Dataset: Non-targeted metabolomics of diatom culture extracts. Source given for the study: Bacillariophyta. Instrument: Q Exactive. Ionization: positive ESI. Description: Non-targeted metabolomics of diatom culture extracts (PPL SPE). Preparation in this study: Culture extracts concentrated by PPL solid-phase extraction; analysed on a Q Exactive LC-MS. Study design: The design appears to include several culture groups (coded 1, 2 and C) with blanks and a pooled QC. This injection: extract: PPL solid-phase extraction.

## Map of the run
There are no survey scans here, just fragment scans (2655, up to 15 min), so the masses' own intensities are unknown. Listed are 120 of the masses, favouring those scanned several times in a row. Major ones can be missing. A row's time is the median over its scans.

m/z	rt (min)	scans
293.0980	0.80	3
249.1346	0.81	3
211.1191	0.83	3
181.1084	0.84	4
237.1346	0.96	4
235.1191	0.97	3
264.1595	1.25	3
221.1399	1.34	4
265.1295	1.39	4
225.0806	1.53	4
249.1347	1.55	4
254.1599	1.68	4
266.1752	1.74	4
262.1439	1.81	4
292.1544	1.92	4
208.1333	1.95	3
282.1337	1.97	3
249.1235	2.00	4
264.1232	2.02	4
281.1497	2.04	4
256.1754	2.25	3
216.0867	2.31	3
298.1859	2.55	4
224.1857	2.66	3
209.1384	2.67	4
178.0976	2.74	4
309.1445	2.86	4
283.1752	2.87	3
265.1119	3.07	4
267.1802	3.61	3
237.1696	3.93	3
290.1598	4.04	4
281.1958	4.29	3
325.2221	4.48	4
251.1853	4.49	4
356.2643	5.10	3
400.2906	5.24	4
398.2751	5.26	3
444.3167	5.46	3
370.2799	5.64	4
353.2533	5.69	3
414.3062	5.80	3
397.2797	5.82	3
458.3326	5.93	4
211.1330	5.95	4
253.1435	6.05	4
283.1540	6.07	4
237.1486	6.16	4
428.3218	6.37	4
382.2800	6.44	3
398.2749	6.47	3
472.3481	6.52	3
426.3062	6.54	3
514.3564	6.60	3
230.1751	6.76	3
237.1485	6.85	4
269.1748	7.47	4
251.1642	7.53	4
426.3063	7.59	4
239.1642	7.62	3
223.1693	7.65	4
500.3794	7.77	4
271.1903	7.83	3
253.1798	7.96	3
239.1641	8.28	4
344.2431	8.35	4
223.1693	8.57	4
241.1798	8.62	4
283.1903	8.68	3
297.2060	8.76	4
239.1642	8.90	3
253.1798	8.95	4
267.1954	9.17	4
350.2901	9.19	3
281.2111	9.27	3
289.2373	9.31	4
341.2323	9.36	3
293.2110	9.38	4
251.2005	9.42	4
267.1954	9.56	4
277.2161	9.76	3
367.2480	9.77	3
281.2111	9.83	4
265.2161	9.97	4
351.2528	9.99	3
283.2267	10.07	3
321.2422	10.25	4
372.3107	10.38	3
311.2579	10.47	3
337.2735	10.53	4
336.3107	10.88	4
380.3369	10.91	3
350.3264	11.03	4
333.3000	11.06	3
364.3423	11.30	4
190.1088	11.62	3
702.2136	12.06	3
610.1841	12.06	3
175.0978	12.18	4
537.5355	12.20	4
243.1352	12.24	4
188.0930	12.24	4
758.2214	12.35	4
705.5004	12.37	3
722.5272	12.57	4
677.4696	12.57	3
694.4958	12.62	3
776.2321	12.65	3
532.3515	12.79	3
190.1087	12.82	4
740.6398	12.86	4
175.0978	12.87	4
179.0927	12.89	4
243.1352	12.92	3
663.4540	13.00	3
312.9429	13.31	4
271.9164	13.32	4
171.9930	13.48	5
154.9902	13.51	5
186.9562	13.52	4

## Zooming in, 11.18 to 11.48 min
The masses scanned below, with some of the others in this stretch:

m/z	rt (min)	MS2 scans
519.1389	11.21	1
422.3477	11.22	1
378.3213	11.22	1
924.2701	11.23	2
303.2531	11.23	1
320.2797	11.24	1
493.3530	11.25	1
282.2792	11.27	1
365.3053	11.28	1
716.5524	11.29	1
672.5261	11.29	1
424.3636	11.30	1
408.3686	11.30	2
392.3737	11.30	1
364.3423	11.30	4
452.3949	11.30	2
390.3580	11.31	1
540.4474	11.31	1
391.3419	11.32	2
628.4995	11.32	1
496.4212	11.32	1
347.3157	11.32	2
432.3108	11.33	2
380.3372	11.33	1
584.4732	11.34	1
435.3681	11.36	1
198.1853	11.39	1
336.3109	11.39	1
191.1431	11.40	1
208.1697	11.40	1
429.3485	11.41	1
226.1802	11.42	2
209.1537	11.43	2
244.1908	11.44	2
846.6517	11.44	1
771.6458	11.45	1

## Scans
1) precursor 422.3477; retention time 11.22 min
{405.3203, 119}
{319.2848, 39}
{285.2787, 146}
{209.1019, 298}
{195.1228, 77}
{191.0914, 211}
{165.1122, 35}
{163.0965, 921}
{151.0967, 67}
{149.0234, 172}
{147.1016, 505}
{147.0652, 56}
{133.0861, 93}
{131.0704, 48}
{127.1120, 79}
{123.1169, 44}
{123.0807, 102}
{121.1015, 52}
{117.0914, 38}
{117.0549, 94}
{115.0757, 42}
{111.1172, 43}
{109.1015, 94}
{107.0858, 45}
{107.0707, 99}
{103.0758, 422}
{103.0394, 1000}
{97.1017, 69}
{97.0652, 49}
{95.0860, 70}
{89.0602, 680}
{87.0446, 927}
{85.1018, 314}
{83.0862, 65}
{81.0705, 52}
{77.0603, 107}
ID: C22H48NO6+; most likely C22H44O6 as [M+NH4]+. No structure assigned.
Fragment ions: m/z 77.0603 C3H9O2+; m/z 81.0705 C6H9+; m/z 83.0862 C6H11+; m/z 85.1018 C6H13+; m/z 87.0446 C4H7O2+; m/z 95.0860 C7H11+; m/z 97.0652 C6H9O+; m/z 97.1017 C7H13+; m/z 103.0394 C4H7O3+; m/z 103.0758 C5H11O2+; m/z 107.0707 C4H11O3+; m/z 107.0858 C8H11+; m/z 109.1015 C8H13+; m/z 111.1172 C8H15+; m/z 115.0757 C6H11O2+; m/z 117.0549 C5H9O3+; m/z 123.1169 C9H15+; m/z 127.1120 C8H15O+; m/z 131.0704 C6H11O3+; m/z 147.0652 C6H11O4+; m/z 147.1016 C7H15O3+; m/z 151.0967 C6H15O4+; m/z 163.0965 C7H15O4+; m/z 191.0914 C8H15O5+; m/z 195.1228 C8H19O5+; m/z 209.1019 C8H17O6+; m/z 285.2787 C18H37O2+
Possible structures for C22H44O6 [M+NH4]+ (probability): 2-[2-[2-(2-tetradecoxyethoxy)ethoxy]ethoxy]acetic acid, CCCCCCCCCCCCCCOCCOCCOCCOCC(=O)O (0.18); something else (0.82)

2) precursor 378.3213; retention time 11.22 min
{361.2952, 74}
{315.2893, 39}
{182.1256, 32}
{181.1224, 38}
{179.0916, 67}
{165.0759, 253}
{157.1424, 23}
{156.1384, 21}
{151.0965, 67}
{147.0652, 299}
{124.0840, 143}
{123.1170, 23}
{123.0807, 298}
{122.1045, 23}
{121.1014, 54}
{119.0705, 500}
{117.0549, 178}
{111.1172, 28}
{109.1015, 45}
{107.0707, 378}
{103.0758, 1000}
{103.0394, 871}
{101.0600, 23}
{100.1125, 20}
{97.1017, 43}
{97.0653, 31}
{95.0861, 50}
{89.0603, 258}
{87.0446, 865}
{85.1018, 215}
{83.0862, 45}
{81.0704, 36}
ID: Tentative composition C20H44NO5+. This spectrum alone may not be enough to confirm it.
Fragment ions: m/z 83.0862 C6H11+; m/z 85.1018 C6H13+; m/z 87.0446 C4H7O2+; m/z 95.0861 C7H11+; m/z 97.1017 C7H13+; m/z 103.0394 C4H7O3+; m/z 103.0758 C5H11O2+; m/z 107.0707 C4H11O3+; m/z 109.1015 C8H13+; m/z 117.0549 C5H9O3+; m/z 119.0705 C5H11O3+; m/z 147.0652 C6H11O4+; m/z 151.0965 C6H15O4+; m/z 165.0759 C6H13O5+; m/z 179.0916 C7H15O5+; m/z 361.2952 C20H41O5+ loss of NH3

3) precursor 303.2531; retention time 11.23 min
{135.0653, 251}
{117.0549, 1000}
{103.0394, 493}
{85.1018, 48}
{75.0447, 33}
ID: C17H35O4+; most likely C17H34O4 as [M+H]+. No structure assigned.
Fragment ions: m/z 85.1018 C6H13+; m/z 103.0394 C4H7O3+; m/z 117.0549 C5H9O3+; m/z 135.0653 C5H11O4+

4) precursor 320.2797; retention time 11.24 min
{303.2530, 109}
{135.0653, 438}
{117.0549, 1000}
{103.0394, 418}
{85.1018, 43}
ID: Appears at about the same time as scan 3, and the two masses fit one molecule, C17H34O4, as [M+H]+ there and [M+NH4]+ here. That would make the ion C17H38NO4+.
Fragment ions: m/z 85.1018 C6H13+; m/z 103.0394 C4H7O3+; m/z 117.0549 C5H9O3+; m/z 135.0653 C5H11O4+; m/z 303.2530 C17H35O4+ loss of NH3

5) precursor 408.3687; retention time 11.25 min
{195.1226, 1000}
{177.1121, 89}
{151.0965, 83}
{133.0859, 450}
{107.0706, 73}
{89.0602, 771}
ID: Tentatively 2-[2-[2-(2-tetradecoxyethoxy)ethoxy]ethoxy]ethanol, CCCCCCCCCCCCCCOCCOCCOCCOCCO or a related isomer (C22H46O5, [M+NH4]+). Class: Organooxygen compounds.
Fragment ions: m/z 107.0706 C4H11O3+; m/z 151.0965 C6H15O4+; m/z 195.1226 C8H19O5+

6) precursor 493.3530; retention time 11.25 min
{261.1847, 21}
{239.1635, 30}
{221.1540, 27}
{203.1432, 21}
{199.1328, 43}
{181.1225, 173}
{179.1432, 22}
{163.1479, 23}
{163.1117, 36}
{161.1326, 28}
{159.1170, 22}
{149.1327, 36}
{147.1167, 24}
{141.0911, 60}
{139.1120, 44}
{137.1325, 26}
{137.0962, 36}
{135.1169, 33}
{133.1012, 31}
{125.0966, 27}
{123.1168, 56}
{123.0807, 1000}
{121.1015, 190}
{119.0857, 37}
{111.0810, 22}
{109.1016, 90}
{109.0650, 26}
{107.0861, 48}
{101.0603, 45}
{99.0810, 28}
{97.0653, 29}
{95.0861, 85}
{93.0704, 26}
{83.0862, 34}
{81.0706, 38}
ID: Tentative composition C29H49O6+.
Fragment ions: m/z 95.0861 C7H11+; m/z 101.0603 C5H9O2+; m/z 107.0861 C8H11+; m/z 109.1016 C8H13+; m/z 123.1168 C9H15+; m/z 139.1120 C9H15O+; m/z 141.0911 C8H13O2+; m/z 181.1225 C11H17O2+; m/z 199.1328 C11H19O3+

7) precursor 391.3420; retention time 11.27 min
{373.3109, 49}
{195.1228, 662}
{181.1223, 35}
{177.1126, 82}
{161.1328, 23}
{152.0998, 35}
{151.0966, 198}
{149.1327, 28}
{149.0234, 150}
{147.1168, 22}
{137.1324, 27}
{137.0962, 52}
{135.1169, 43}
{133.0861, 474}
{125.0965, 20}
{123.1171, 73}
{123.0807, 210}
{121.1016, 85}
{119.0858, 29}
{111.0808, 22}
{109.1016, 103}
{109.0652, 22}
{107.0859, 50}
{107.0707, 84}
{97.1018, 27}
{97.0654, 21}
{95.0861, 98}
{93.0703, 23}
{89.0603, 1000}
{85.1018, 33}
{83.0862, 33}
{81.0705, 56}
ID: Comes out with scan 5, and the two masses fit one molecule, C22H46O5, as [M+NH4]+ there and [M+H]+ here. Tentatively 2-[2-[2-(2-tetradecoxyethoxy)ethoxy]ethoxy]ethanol, CCCCCCCCCCCCCCOCCOCCOCCOCCO or a related isomer (C22H46O5, [M+H]+). Class: Organooxygen compounds.
Fragment ions: m/z 81.0705 C6H9+; m/z 95.0861 C7H11+; m/z 107.0707 C4H11O3+; m/z 107.0859 C8H11+; m/z 109.1016 C8H13+; m/z 123.1171 C9H15+; m/z 135.1169 C10H15+; m/z 137.0962 C9H13O+; m/z 151.0966 C6H15O4+; m/z 195.1228 C8H19O5+

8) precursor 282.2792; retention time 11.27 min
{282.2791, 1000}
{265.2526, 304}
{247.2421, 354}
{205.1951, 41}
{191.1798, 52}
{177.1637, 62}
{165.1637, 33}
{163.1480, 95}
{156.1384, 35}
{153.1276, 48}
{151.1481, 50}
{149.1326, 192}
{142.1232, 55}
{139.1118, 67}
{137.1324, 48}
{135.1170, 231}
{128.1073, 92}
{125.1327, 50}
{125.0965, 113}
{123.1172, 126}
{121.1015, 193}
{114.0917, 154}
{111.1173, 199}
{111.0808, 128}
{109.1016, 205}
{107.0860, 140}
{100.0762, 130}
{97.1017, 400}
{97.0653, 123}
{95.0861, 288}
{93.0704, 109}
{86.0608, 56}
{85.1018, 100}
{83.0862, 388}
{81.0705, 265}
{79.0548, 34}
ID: Lipid FA 18:1 amide (C18H35NO, [M+H]+), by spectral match. Class: fatty acid amide.
Fragment ions: m/z 81.0705 C6H9+; m/z 83.0862 C6H11+; m/z 85.1018 C6H13+; m/z 86.0608 C4H8NO+; m/z 93.0704 C7H9+; m/z 95.0861 C7H11+; m/z 97.0653 C6H9O+; m/z 97.1017 C7H13+; m/z 100.0762 C5H10NO+; m/z 107.0860 C8H11+; m/z 109.1016 C8H13+; m/z 111.0808 C7H11O+; m/z 111.1173 C8H15+; m/z 114.0917 C6H12NO+; m/z 123.1172 C9H15+; m/z 125.0965 C8H13O+; m/z 125.1327 C9H17+; m/z 128.1073 C7H14NO+; m/z 135.1170 C10H15+; m/z 137.1324 C10H17+; m/z 139.1118 C9H15O+; m/z 142.1232 C8H16NO+; m/z 149.1326 C11H17+; m/z 151.1481 C11H19+; m/z 153.1276 C10H17O+; m/z 156.1384 C9H18NO+; m/z 165.1637 C12H21+; m/z 247.2421 C18H31+ loss of H2O + NH3; m/z 265.2526 C18H33O+ loss of NH3; m/z 282.2791 C18H36NO+ (precursor)

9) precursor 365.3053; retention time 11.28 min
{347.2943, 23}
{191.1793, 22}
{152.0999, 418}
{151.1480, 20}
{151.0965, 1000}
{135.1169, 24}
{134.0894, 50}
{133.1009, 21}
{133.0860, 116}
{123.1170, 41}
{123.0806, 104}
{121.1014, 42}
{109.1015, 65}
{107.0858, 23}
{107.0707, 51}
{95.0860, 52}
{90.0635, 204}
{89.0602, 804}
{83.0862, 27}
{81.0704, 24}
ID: Ion formula C23H41O3+; adduct and structure open. Much of the strong signal is not assigned to this ion.

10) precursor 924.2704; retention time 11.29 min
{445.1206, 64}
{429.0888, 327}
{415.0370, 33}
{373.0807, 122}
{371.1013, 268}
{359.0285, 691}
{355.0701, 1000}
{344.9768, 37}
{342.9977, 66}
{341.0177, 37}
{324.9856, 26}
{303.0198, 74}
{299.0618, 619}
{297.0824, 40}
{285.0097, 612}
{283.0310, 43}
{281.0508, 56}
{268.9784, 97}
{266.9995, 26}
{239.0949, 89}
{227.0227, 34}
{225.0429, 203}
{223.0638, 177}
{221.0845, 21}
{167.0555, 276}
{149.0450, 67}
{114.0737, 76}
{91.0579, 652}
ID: Likely siloxane background ion.

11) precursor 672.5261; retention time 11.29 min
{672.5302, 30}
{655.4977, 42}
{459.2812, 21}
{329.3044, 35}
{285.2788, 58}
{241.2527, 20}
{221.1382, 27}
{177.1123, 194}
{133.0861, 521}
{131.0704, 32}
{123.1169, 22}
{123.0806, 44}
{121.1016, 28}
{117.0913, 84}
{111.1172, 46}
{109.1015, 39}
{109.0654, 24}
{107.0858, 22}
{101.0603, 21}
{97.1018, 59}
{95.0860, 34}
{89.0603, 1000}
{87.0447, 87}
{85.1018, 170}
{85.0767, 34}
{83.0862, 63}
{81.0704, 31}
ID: C34H74NO11+; most likely C34H70O11 as [M+NH4]+. No structure assigned. Class: Organooxygen compounds.
Fragment ions: m/z 83.0862 C6H11+; m/z 85.1018 C6H13+; m/z 87.0447 C4H7O2+; m/z 89.0603 C4H9O2+; m/z 97.1018 C7H13+; m/z 111.1172 C8H15+; m/z 117.0913 C6H13O2+; m/z 133.0861 C6H13O3+; m/z 177.1123 C8H17O4+; m/z 285.2788 C18H37O2+; m/z 672.5302 C34H74NO11+ (precursor)
Possible structures for C34H70O11 [M+NH4]+ (probability): CCCCCCCCCCCCCCOCCOCCOCCOCCOCCOCCOCCOCCOCCOCCO (0.50); something else (0.50)

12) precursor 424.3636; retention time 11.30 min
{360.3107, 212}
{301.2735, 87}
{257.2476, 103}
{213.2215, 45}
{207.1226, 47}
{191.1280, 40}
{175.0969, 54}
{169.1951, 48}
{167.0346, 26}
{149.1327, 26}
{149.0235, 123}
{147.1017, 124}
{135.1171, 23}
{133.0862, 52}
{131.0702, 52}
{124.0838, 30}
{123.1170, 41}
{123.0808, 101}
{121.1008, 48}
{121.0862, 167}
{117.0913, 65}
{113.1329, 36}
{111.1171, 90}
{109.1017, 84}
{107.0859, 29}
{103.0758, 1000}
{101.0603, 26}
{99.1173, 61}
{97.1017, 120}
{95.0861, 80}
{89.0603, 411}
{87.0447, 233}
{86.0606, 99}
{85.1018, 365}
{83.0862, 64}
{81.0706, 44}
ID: Ion formula C22H50NO6+; adduct and structure open. Class: Organooxygen compounds.
Fragment ions: m/z 81.0706 C6H9+; m/z 83.0862 C6H11+; m/z 85.1018 C6H13+; m/z 87.0447 C4H7O2+; m/z 95.0861 C7H11+; m/z 97.1017 C7H13+; m/z 99.1173 C7H15+; m/z 103.0758 C5H11O2+; m/z 109.1017 C8H13+; m/z 111.1171 C8H15+; m/z 117.0913 C6H13O2+; m/z 123.1170 C9H15+; m/z 131.0702 C6H11O3+; m/z 147.1017 C7H15O3+; m/z 169.1951 C12H25+; m/z 175.0969 C8H15O4+; m/z 207.1226 C9H19O5+; m/z 213.2215 C14H29O+; m/z 360.3107 C20H42NO4+

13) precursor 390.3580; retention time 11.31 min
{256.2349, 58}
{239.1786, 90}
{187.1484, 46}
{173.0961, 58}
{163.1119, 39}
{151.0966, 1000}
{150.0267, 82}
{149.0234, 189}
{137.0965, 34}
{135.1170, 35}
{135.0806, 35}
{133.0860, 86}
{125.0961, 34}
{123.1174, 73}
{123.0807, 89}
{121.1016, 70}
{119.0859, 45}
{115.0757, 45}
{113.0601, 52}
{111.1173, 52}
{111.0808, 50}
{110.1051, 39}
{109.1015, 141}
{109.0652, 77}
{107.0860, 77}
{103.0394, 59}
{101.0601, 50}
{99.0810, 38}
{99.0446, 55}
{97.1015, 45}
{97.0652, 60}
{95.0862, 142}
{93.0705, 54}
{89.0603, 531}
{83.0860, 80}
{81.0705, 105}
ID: Ion formula C22H48NO4+; adduct and structure open. This ion alone may not settle the call.
Fragment ions: m/z 81.0705 C6H9+; m/z 83.0860 C6H11+; m/z 93.0705 C7H9+; m/z 95.0862 C7H11+; m/z 97.0652 C6H9O+; m/z 97.1015 C7H13+; m/z 99.0446 C5H7O2+; m/z 101.0601 C5H9O2+; m/z 103.0394 C4H7O3+; m/z 107.0860 C8H11+; m/z 109.0652 C7H9O+; m/z 109.1015 C8H13+; m/z 111.0808 C7H11O+; m/z 111.1173 C8H15+; m/z 113.0601 C6H9O2+; m/z 115.0757 C6H11O2+; m/z 119.0859 C9H11+; m/z 123.1174 C9H15+; m/z 151.0966 C6H15O4+; m/z 187.1484 C14H19+

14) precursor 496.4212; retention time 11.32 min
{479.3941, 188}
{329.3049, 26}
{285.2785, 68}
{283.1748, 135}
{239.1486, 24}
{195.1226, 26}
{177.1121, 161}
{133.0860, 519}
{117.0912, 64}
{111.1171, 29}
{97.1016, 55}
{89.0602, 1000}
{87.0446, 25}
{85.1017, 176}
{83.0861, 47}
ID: C26H58NO7+; most likely C26H54O7 as [M+NH4]+. No structure assigned. Class: Organooxygen compounds.
Fragment ions: m/z 83.0861 C6H11+; m/z 85.1017 C6H13+; m/z 97.1016 C7H13+; m/z 117.0912 C6H13O2+; m/z 283.1748 C12H27O7+; m/z 479.3941 C26H55O7+ loss of NH3
Possible structures for C26H54O7 [M+NH4]+ (probability): 3,6,9,12,15,18-Hexaoxadotriacontan-1-ol, CCCCCCCCCCCCCCOCCOCCOCCOCCOCCOCCO (0.58); something else (0.42)

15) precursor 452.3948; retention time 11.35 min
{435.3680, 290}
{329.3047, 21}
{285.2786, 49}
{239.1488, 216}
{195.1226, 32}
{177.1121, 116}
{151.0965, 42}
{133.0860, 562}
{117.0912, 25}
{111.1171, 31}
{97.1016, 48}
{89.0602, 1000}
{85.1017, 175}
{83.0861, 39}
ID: Tentatively CCCCCCCCCCCCCCOCCOCCOCCOCCOCCO or a related isomer (C24H50O6, [M+NH4]+). Class: Organooxygen compounds.
Fragment ions: m/z 85.1017 C6H13+; m/z 97.1016 C7H13+; m/z 151.0965 C6H15O4+; m/z 239.1488 C10H23O6+; m/z 435.3680 C24H51O6+ loss of NH3

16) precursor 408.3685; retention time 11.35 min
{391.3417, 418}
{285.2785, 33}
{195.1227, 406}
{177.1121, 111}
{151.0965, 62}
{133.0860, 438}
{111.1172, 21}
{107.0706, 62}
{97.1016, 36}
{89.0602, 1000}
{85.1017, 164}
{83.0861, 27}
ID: Tentatively 2-[2-[2-(2-tetradecoxyethoxy)ethoxy]ethoxy]ethanol, CCCCCCCCCCCCCCOCCOCCOCCOCCO or a related isomer (C22H46O5, [M+NH4]+). Class: Organooxygen compounds.
Fragment ions: m/z 85.1017 C6H13+; m/z 107.0706 C4H11O3+; m/z 151.0965 C6H15O4+; m/z 195.1227 C8H19O5+; m/z 391.3417 C22H47O5+ loss of NH3

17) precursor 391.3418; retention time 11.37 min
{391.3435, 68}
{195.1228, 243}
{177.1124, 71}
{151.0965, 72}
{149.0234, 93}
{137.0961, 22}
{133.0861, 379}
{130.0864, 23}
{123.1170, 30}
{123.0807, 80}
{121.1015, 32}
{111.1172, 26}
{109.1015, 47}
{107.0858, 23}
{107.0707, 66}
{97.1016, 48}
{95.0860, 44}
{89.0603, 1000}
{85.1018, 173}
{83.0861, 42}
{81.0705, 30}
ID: Elutes with scan 5, and the two masses fit one molecule, C22H46O5, as [M+NH4]+ there and [M+H]+ here. So this ion is probably C22H47O5+.
Fragment ions: m/z 83.0861 C6H11+; m/z 85.1018 C6H13+; m/z 95.0860 C7H11+; m/z 97.1016 C7H13+; m/z 107.0707 C4H11O3+; m/z 109.1015 C8H13+; m/z 151.0965 C6H15O4+; m/z 195.1228 C8H19O5+; m/z 391.3435 C22H47O5+ (precursor)

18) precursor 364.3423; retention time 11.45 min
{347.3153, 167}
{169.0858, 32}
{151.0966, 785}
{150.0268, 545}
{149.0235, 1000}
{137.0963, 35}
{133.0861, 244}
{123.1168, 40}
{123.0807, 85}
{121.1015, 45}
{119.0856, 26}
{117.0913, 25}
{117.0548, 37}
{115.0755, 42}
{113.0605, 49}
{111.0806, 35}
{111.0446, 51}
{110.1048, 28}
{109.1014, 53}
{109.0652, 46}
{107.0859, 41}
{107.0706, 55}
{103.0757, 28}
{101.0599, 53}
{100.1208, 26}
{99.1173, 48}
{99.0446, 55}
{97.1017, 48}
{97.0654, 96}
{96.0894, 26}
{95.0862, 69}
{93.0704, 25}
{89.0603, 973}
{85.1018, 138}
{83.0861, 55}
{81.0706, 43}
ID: C20H46NO4+; most likely C20H42O4 as [M+NH4]+. No structure assigned. Class: Organooxygen compounds.
Fragment ions: m/z 81.0706 C6H9+; m/z 83.0861 C6H11+; m/z 85.1018 C6H13+; m/z 95.0862 C7H11+; m/z 97.0654 C6H9O+; m/z 97.1017 C7H13+; m/z 99.0446 C5H7O2+; m/z 99.1173 C7H15+; m/z 101.0599 C5H9O2+; m/z 107.0706 C4H11O3+; m/z 107.0859 C8H11+; m/z 109.0652 C7H9O+; m/z 109.1014 C8H13+; m/z 113.0605 C6H9O2+; m/z 115.0755 C6H11O2+; m/z 123.1168 C9H15+; m/z 151.0966 C6H15O4+; m/z 347.3153 C20H43O4+ loss of NH3
Possible structures for C20H42O4 [M+NH4]+ (probability): 2-[2-(2-tetradecoxyethoxy)ethoxy]ethanol, CCCCCCCCCCCCCCOCCOCCOCCO (0.30); something else (0.70)

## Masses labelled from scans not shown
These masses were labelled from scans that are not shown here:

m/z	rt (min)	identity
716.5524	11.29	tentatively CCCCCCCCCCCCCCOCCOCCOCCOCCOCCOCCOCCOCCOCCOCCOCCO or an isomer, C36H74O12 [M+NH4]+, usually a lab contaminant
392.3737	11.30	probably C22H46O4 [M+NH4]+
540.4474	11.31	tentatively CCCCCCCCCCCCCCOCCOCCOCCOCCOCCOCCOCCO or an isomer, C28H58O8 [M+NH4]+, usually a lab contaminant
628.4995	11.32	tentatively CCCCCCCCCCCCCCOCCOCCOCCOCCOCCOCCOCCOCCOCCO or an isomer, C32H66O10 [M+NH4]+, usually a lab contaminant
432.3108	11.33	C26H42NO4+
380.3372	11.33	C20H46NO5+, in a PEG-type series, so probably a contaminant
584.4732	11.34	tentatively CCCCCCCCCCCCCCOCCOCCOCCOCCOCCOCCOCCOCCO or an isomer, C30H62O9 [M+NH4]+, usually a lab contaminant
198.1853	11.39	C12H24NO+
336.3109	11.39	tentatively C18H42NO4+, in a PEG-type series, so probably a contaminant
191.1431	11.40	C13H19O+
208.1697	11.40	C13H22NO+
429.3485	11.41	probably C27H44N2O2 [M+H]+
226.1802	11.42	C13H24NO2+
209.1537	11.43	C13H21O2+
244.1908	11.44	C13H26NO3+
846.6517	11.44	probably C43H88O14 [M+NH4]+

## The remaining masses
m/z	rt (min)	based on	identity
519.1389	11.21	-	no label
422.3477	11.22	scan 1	probably C22H44O6 [M+NH4]+
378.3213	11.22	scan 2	tentatively C20H44NO5+
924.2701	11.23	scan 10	probably a siloxane background ion
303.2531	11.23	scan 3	probably C17H34O4 [M+H]+
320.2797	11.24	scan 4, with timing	probably [M+NH4]+ of the molecule that gives 303.2531 (C17H34O4)
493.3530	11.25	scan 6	tentatively C29H49O6+
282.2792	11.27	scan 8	putatively FA 18:1 amide, C18H35NO [M+H]+, usually a lab contaminant
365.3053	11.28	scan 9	probably C23H41O3+ (the spectrum may be mixed)
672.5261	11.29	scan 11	probably C34H70O11 [M+NH4]+, in a PEG-type series, so probably a contaminant
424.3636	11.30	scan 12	C22H50NO6+, in a PEG-type series, so probably a contaminant
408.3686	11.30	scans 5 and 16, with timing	probably [M+NH4]+ of the molecule that gives 391.3419 (C22H46O5), usually a lab contaminant
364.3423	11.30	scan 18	probably C20H42O4 [M+NH4]+, in a PEG-type series, so probably a contaminant
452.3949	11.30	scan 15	tentatively CCCCCCCCCCCCCCOCCOCCOCCOCCOCCO or an isomer, C24H50O6 [M+NH4]+, usually a lab contaminant
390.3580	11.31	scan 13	probably C22H48NO4+
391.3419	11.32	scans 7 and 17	tentatively 2-[2-[2-(2-tetradecoxyethoxy)ethoxy]ethoxy]ethanol or an isomer, C22H46O5 [M+H]+, usually a lab contaminant
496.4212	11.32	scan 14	probably C26H54O7 [M+NH4]+, in a PEG-type series, so probably a contaminant
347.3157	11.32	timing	probably [M+H]+ of the molecule that gives 364.3423 (C20H42O4), in a PEG-type series, so probably a contaminant
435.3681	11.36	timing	probably [M+H]+ of the molecule that gives 452.3949 (tentatively CCCCCCCCCCCCCCOCCOCCOCCOCCOCCO or an isomer), usually a lab contaminant
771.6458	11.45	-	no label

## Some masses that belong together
- At 11.23 min, 2 masses probably come from one molecule, C17H34O4: 303.2531 [M+H]+ and 320.2797 [M+NH4]+.
- At 11.30 min, 2 masses probably come from one molecule, C20H42O4, in a PEG-type series, so probably a contaminant: 364.3423 [M+NH4]+ and 347.3157 [M+H]+.
- At 11.30 min, 2 masses probably come from one molecule, tentatively CCCCCCCCCCCCCCOCCOCCOCCOCCOCCO or an isomer (C24H50O6), usually a lab contaminant: 452.3949 [M+NH4]+ and 435.3681 [M+H]+.
- At 11.32 min, 2 masses probably come from one molecule, tentatively 2-[2-[2-(2-tetradecoxyethoxy)ethoxy]ethoxy]ethanol or an isomer (C22H46O5), usually a lab contaminant: 391.3419 [M+H]+ and 408.3686 [M+NH4]+.